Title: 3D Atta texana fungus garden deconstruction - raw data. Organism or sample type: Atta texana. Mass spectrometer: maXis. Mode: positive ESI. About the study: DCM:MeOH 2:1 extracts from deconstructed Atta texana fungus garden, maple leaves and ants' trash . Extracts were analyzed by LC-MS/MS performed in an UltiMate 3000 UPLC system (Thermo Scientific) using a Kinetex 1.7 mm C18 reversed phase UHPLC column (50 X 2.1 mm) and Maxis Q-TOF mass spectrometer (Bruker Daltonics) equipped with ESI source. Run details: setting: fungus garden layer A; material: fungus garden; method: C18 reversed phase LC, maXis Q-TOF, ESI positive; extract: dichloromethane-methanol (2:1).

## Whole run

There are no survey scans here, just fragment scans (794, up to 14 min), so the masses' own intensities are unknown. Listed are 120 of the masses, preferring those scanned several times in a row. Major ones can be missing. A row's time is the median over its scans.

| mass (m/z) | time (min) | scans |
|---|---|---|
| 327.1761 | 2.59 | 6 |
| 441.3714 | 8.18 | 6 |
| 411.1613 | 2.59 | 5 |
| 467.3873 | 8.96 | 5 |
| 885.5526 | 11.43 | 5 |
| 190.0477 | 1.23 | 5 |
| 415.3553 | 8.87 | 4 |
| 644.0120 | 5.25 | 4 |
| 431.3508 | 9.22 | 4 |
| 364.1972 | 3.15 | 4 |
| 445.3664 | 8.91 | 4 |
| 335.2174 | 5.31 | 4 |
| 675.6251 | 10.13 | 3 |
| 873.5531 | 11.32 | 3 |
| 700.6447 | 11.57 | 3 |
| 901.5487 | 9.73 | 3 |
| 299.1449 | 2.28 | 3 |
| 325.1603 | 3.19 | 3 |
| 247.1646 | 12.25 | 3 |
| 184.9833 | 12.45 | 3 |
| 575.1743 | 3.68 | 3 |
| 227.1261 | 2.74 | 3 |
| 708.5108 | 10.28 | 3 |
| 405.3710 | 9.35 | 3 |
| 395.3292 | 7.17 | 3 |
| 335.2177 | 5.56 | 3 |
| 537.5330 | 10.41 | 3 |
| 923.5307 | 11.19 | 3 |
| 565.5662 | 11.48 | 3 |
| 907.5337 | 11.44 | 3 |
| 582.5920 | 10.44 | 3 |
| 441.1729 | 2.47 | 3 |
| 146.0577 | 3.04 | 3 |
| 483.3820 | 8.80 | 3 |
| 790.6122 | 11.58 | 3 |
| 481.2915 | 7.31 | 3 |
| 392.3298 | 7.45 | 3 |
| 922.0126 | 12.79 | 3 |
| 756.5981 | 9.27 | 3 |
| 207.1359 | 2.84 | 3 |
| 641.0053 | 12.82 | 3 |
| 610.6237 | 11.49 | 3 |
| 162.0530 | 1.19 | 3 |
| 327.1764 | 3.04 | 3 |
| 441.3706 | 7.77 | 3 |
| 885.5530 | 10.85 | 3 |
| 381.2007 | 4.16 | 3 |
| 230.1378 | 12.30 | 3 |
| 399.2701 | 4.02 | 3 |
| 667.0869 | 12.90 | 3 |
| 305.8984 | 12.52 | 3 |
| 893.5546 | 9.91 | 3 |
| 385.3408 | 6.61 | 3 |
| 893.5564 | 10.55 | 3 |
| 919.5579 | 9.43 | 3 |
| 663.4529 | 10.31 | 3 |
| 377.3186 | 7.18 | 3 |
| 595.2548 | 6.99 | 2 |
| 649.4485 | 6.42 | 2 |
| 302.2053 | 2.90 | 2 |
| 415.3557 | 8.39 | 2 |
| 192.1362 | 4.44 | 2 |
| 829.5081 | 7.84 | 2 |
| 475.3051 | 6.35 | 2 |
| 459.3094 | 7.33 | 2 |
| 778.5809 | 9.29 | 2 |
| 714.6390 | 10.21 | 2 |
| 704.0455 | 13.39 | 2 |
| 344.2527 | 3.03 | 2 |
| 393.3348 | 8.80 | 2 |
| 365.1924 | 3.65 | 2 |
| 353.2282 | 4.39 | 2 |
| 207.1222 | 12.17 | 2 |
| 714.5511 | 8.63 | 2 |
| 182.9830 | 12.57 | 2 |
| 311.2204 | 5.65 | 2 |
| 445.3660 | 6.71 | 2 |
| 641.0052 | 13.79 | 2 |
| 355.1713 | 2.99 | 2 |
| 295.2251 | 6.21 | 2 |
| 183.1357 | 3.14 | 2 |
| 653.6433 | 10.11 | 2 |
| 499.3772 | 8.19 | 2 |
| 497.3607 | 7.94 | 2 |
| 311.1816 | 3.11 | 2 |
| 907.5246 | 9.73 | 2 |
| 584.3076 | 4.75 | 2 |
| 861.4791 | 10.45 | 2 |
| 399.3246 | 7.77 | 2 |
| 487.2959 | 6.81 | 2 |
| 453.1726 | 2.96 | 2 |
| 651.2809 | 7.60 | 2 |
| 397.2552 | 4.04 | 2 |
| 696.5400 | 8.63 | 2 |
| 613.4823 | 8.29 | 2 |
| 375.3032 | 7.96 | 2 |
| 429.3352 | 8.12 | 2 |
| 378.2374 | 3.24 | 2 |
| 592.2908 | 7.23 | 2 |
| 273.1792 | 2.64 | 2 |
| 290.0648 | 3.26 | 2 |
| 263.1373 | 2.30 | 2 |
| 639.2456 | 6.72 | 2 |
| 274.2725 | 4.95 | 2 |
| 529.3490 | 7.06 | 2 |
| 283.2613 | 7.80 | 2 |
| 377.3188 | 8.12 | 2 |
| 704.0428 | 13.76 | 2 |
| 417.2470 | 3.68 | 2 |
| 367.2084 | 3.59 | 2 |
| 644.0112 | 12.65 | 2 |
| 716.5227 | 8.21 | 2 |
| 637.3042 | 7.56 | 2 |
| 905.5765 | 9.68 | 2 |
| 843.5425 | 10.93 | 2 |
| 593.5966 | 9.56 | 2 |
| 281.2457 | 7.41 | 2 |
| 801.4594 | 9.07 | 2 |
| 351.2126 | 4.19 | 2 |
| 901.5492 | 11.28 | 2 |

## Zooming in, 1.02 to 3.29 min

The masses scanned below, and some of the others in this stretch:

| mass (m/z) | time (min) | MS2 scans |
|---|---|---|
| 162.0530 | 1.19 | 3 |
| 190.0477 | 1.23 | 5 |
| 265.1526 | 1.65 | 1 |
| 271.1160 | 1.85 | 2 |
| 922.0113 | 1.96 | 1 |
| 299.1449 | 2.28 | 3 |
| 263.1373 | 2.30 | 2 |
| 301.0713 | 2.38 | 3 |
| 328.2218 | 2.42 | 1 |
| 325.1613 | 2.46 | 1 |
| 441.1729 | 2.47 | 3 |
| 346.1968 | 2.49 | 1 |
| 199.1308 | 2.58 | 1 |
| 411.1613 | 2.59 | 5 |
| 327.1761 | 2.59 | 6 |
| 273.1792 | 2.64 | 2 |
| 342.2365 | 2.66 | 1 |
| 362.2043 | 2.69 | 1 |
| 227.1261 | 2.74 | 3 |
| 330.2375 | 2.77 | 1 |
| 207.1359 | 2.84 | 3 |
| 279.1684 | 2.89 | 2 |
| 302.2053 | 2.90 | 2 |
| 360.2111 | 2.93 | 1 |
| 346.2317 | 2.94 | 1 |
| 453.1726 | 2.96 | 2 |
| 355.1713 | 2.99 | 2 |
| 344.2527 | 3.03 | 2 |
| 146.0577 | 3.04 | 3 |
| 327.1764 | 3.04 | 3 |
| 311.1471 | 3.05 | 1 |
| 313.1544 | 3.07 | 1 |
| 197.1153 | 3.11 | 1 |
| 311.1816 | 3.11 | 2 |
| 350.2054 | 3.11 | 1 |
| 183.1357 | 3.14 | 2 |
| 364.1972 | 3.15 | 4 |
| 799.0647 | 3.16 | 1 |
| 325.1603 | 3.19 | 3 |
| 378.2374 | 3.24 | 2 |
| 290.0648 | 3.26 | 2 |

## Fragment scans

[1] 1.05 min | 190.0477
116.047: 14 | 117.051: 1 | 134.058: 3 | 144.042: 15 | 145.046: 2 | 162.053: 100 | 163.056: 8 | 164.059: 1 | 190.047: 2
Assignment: Neutral losses: CO to 162.053, CH2O2 to 144.042, C2H2O3 to 116.047. Ranked ion formulas (unconfirmed): C8H9NNaO3+, score 0.11. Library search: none.

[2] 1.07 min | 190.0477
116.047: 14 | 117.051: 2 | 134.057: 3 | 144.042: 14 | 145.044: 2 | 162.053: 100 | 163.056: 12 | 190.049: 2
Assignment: Neutral losses: CO to 162.053, CH2O2 to 144.042, C2H2O3 to 116.047. Ranked ion formulas (unconfirmed): C8H9NNaO3+, score 0.09. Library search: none.

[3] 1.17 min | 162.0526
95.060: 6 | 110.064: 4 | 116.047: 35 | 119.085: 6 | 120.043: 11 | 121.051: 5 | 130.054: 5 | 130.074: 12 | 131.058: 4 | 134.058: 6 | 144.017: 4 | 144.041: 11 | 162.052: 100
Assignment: Tentative composition C7H9NNaO2+.

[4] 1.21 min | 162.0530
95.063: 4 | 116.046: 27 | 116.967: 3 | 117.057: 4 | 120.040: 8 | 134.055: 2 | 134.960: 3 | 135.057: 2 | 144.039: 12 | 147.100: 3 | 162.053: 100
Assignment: Tentative composition C7H9NNaO2+. This scan alone may not settle the call.

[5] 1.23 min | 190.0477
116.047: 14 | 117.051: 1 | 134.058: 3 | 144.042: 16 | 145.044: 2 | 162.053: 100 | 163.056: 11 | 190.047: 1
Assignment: Neutral losses: CO to 162.053, CH2O2 to 144.042, C2H2O3 to 116.047. Ranked ion formulas (unconfirmed): C8H9NNaO3+, score 0.11. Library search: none.

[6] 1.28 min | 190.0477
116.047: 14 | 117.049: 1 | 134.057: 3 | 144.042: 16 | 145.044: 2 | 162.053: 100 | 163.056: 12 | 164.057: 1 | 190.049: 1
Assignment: Neutral losses: CO to 162.053, CH2O2 to 144.042, C2H2O3 to 116.047. Ranked ion formulas (unconfirmed): C8H9NNaO3+, score 0.11. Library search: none.

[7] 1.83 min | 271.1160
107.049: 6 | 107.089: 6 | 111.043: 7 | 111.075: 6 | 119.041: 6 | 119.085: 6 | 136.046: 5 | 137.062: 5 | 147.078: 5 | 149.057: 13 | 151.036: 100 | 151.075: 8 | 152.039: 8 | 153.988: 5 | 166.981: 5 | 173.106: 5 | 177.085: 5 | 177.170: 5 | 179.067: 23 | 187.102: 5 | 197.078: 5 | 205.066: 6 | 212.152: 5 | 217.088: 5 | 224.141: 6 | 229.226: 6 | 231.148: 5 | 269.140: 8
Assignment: Small ions: 119.085 C9H11+, 107.049 C7H7O+. No confident formula. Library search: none.

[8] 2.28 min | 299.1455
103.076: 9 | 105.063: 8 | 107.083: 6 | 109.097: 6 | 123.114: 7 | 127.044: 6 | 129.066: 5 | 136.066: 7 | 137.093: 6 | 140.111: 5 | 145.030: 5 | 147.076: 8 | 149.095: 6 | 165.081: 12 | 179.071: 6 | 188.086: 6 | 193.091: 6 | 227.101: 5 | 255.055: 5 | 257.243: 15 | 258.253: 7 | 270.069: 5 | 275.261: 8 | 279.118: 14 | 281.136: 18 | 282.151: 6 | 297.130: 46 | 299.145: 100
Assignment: Tentative composition C13H24NaO6+. This scan alone may not settle the call.

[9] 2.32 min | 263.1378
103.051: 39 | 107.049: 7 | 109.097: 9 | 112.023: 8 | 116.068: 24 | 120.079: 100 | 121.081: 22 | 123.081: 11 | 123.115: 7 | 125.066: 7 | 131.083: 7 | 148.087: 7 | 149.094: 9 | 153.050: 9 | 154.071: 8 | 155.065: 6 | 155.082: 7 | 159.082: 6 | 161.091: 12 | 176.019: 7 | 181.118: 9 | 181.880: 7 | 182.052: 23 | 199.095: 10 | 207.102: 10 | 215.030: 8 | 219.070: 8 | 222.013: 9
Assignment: Tentative composition C14H19N2O3+.

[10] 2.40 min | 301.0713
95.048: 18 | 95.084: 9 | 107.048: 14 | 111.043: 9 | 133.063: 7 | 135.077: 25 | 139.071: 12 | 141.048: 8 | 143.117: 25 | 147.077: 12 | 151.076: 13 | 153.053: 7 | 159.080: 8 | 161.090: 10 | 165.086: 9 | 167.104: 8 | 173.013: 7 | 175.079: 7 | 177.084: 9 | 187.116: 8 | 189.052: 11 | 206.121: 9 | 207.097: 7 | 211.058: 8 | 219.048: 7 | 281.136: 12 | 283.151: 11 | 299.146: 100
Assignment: No confident formula. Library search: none.

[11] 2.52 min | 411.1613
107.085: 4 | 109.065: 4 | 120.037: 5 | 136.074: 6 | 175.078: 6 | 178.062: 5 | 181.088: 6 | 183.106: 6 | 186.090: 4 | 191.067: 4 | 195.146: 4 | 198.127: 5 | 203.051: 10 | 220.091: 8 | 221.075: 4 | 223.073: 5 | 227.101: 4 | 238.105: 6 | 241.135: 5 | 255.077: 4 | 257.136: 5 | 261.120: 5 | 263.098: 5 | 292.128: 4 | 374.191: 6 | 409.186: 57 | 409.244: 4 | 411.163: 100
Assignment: The ion is C18H28NaO9+. This scan alone may not settle the call.

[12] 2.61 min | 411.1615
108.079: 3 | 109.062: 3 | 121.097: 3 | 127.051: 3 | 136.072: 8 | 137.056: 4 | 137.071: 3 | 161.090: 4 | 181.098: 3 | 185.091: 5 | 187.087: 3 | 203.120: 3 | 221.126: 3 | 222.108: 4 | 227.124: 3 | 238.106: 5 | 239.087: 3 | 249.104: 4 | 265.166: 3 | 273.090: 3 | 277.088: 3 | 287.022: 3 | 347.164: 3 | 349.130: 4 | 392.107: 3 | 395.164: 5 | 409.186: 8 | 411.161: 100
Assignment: The ion is C18H28NaO9+. This scan alone may not settle the call.

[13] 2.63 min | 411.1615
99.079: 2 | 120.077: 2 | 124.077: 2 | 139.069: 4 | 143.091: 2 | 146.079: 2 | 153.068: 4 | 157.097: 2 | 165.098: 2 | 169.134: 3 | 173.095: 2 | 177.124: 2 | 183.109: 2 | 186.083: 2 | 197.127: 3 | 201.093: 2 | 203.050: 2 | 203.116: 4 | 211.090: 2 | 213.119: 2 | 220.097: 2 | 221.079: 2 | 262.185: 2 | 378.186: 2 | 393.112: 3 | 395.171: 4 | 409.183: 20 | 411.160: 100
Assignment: The ion is C18H28NaO9+. This scan alone may not settle the call.

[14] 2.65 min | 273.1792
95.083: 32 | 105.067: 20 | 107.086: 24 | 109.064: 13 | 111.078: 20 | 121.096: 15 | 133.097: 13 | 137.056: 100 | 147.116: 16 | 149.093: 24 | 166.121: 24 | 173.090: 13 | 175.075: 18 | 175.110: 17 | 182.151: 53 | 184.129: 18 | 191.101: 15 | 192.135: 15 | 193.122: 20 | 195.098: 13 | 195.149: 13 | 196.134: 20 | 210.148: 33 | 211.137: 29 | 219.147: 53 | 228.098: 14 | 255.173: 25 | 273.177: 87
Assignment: Neutral losses: 3 H2O to 219.147. Small ions: 133.097 C5H13N2O2+, 121.096 C4H13N2O2+, 107.086 C8H11+. No confident formula. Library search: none.

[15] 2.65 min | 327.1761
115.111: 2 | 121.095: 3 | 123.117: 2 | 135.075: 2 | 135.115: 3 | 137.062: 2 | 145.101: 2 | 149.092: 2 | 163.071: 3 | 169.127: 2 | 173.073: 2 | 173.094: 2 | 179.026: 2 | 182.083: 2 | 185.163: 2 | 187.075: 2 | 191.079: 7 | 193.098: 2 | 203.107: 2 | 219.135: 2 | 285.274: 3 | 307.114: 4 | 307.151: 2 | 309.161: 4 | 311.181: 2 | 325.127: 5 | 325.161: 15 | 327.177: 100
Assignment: Small ions: 145.101 C11H13+, 123.117 C9H15+. No confident formula. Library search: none.

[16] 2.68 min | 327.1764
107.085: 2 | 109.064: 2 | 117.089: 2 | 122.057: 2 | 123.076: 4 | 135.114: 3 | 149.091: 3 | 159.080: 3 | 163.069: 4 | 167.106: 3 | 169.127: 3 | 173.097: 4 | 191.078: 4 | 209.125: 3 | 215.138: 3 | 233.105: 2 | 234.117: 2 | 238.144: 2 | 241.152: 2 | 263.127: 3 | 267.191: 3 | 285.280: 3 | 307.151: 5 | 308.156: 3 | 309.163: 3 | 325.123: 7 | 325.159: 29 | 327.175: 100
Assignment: Ranked ion formulas (unconfirmed): C12H27N2O8+, score 0.53. The first would be C12H26N2O8 as [M+H]+. Under C12H27N2O8+: fragments: 215.138 C10H19N2O3+, 167.106 C10H15O2+, 159.080 C11H11O+, 149.091 C5H13N2O3+, 123.076 C3H11N2O3+, 109.064 C7H9O+, 107.085 C8H11+. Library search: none.

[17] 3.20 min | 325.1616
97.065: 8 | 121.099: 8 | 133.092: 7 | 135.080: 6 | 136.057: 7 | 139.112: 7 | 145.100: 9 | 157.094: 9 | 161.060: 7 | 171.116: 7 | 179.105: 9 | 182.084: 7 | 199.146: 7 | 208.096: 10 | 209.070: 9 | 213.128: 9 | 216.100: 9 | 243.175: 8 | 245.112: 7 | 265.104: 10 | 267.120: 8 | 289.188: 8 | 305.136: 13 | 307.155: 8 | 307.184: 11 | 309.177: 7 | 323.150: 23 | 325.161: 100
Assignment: Tentative composition C15H26NaO6+. This scan alone may not settle the call.

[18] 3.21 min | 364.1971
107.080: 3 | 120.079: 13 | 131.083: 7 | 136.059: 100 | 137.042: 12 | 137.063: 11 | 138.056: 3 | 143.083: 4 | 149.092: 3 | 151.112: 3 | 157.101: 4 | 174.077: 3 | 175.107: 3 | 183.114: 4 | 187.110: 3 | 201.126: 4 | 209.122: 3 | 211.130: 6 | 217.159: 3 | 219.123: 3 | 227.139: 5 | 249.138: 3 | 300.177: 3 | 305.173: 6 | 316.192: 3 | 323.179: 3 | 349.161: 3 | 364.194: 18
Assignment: No confident formula. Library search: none.

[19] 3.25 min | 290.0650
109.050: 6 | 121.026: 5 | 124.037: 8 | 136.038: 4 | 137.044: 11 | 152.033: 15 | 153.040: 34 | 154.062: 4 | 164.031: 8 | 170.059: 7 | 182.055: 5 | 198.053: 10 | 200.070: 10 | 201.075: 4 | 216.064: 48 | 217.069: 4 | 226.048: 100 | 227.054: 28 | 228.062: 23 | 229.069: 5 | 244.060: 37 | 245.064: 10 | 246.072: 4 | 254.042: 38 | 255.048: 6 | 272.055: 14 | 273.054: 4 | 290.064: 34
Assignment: [M+H]+ of C14H11NO6; a weak lead is 3-(5-carboxy-2-hydroxyanilino)-4-hydroxybenzoic acid, O=C(O)c1ccc(O)c(Nc2cc(C(=O)O)ccc2O)c1 or something close to it.

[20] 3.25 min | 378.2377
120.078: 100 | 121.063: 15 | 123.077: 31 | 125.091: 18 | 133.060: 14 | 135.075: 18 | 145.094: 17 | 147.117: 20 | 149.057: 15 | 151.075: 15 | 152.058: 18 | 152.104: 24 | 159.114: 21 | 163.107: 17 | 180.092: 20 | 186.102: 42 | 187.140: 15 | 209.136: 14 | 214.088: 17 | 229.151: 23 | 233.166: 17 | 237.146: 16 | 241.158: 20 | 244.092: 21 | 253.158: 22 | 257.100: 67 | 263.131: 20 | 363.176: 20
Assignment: The ion is C20H32N3O4+. This scan alone may not settle the call.

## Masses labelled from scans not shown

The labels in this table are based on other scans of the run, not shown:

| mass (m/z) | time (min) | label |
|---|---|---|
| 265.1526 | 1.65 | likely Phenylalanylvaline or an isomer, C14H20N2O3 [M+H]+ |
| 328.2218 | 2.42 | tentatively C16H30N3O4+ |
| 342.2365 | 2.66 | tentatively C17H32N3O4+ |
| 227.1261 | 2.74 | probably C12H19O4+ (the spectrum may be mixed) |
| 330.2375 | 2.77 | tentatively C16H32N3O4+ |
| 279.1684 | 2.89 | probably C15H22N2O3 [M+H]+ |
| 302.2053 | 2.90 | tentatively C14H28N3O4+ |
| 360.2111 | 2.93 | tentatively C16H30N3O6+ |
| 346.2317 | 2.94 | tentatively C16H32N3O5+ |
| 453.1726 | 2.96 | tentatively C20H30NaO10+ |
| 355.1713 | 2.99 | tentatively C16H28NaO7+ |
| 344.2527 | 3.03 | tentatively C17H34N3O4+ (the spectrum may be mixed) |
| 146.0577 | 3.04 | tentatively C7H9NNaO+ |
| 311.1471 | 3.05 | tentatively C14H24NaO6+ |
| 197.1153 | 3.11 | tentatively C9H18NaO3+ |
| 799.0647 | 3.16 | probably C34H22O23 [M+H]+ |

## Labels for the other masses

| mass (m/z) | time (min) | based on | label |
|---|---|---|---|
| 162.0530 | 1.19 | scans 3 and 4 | tentatively C7H9NNaO2+ |
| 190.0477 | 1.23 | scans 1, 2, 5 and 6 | unlabelled |
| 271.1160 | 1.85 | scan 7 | unlabelled |
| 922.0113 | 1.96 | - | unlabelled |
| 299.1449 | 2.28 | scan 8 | tentatively C13H24NaO6+ |
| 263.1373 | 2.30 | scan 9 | tentatively C14H19N2O3+ |
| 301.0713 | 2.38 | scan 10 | unlabelled |
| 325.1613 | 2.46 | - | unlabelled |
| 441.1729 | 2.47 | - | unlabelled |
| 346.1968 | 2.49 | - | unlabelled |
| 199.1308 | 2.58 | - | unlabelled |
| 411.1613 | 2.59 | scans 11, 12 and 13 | probably C18H28NaO9+ |
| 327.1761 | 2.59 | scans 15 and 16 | unlabelled |
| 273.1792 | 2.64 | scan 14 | unlabelled |
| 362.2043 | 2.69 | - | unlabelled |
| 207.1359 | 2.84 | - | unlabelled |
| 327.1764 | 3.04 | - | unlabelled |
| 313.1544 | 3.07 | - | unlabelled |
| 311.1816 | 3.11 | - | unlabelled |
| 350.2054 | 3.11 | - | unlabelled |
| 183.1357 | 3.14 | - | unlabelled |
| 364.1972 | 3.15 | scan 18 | unlabelled |
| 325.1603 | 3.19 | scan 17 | tentatively C15H26NaO6+ |
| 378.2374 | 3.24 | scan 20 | probably C20H32N3O4+ |
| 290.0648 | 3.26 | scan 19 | tentatively 3-(5-carboxy-2-hydroxyanilino)-4-hydroxybenzoic acid or an isomer, C14H11NO6 [M+H]+ |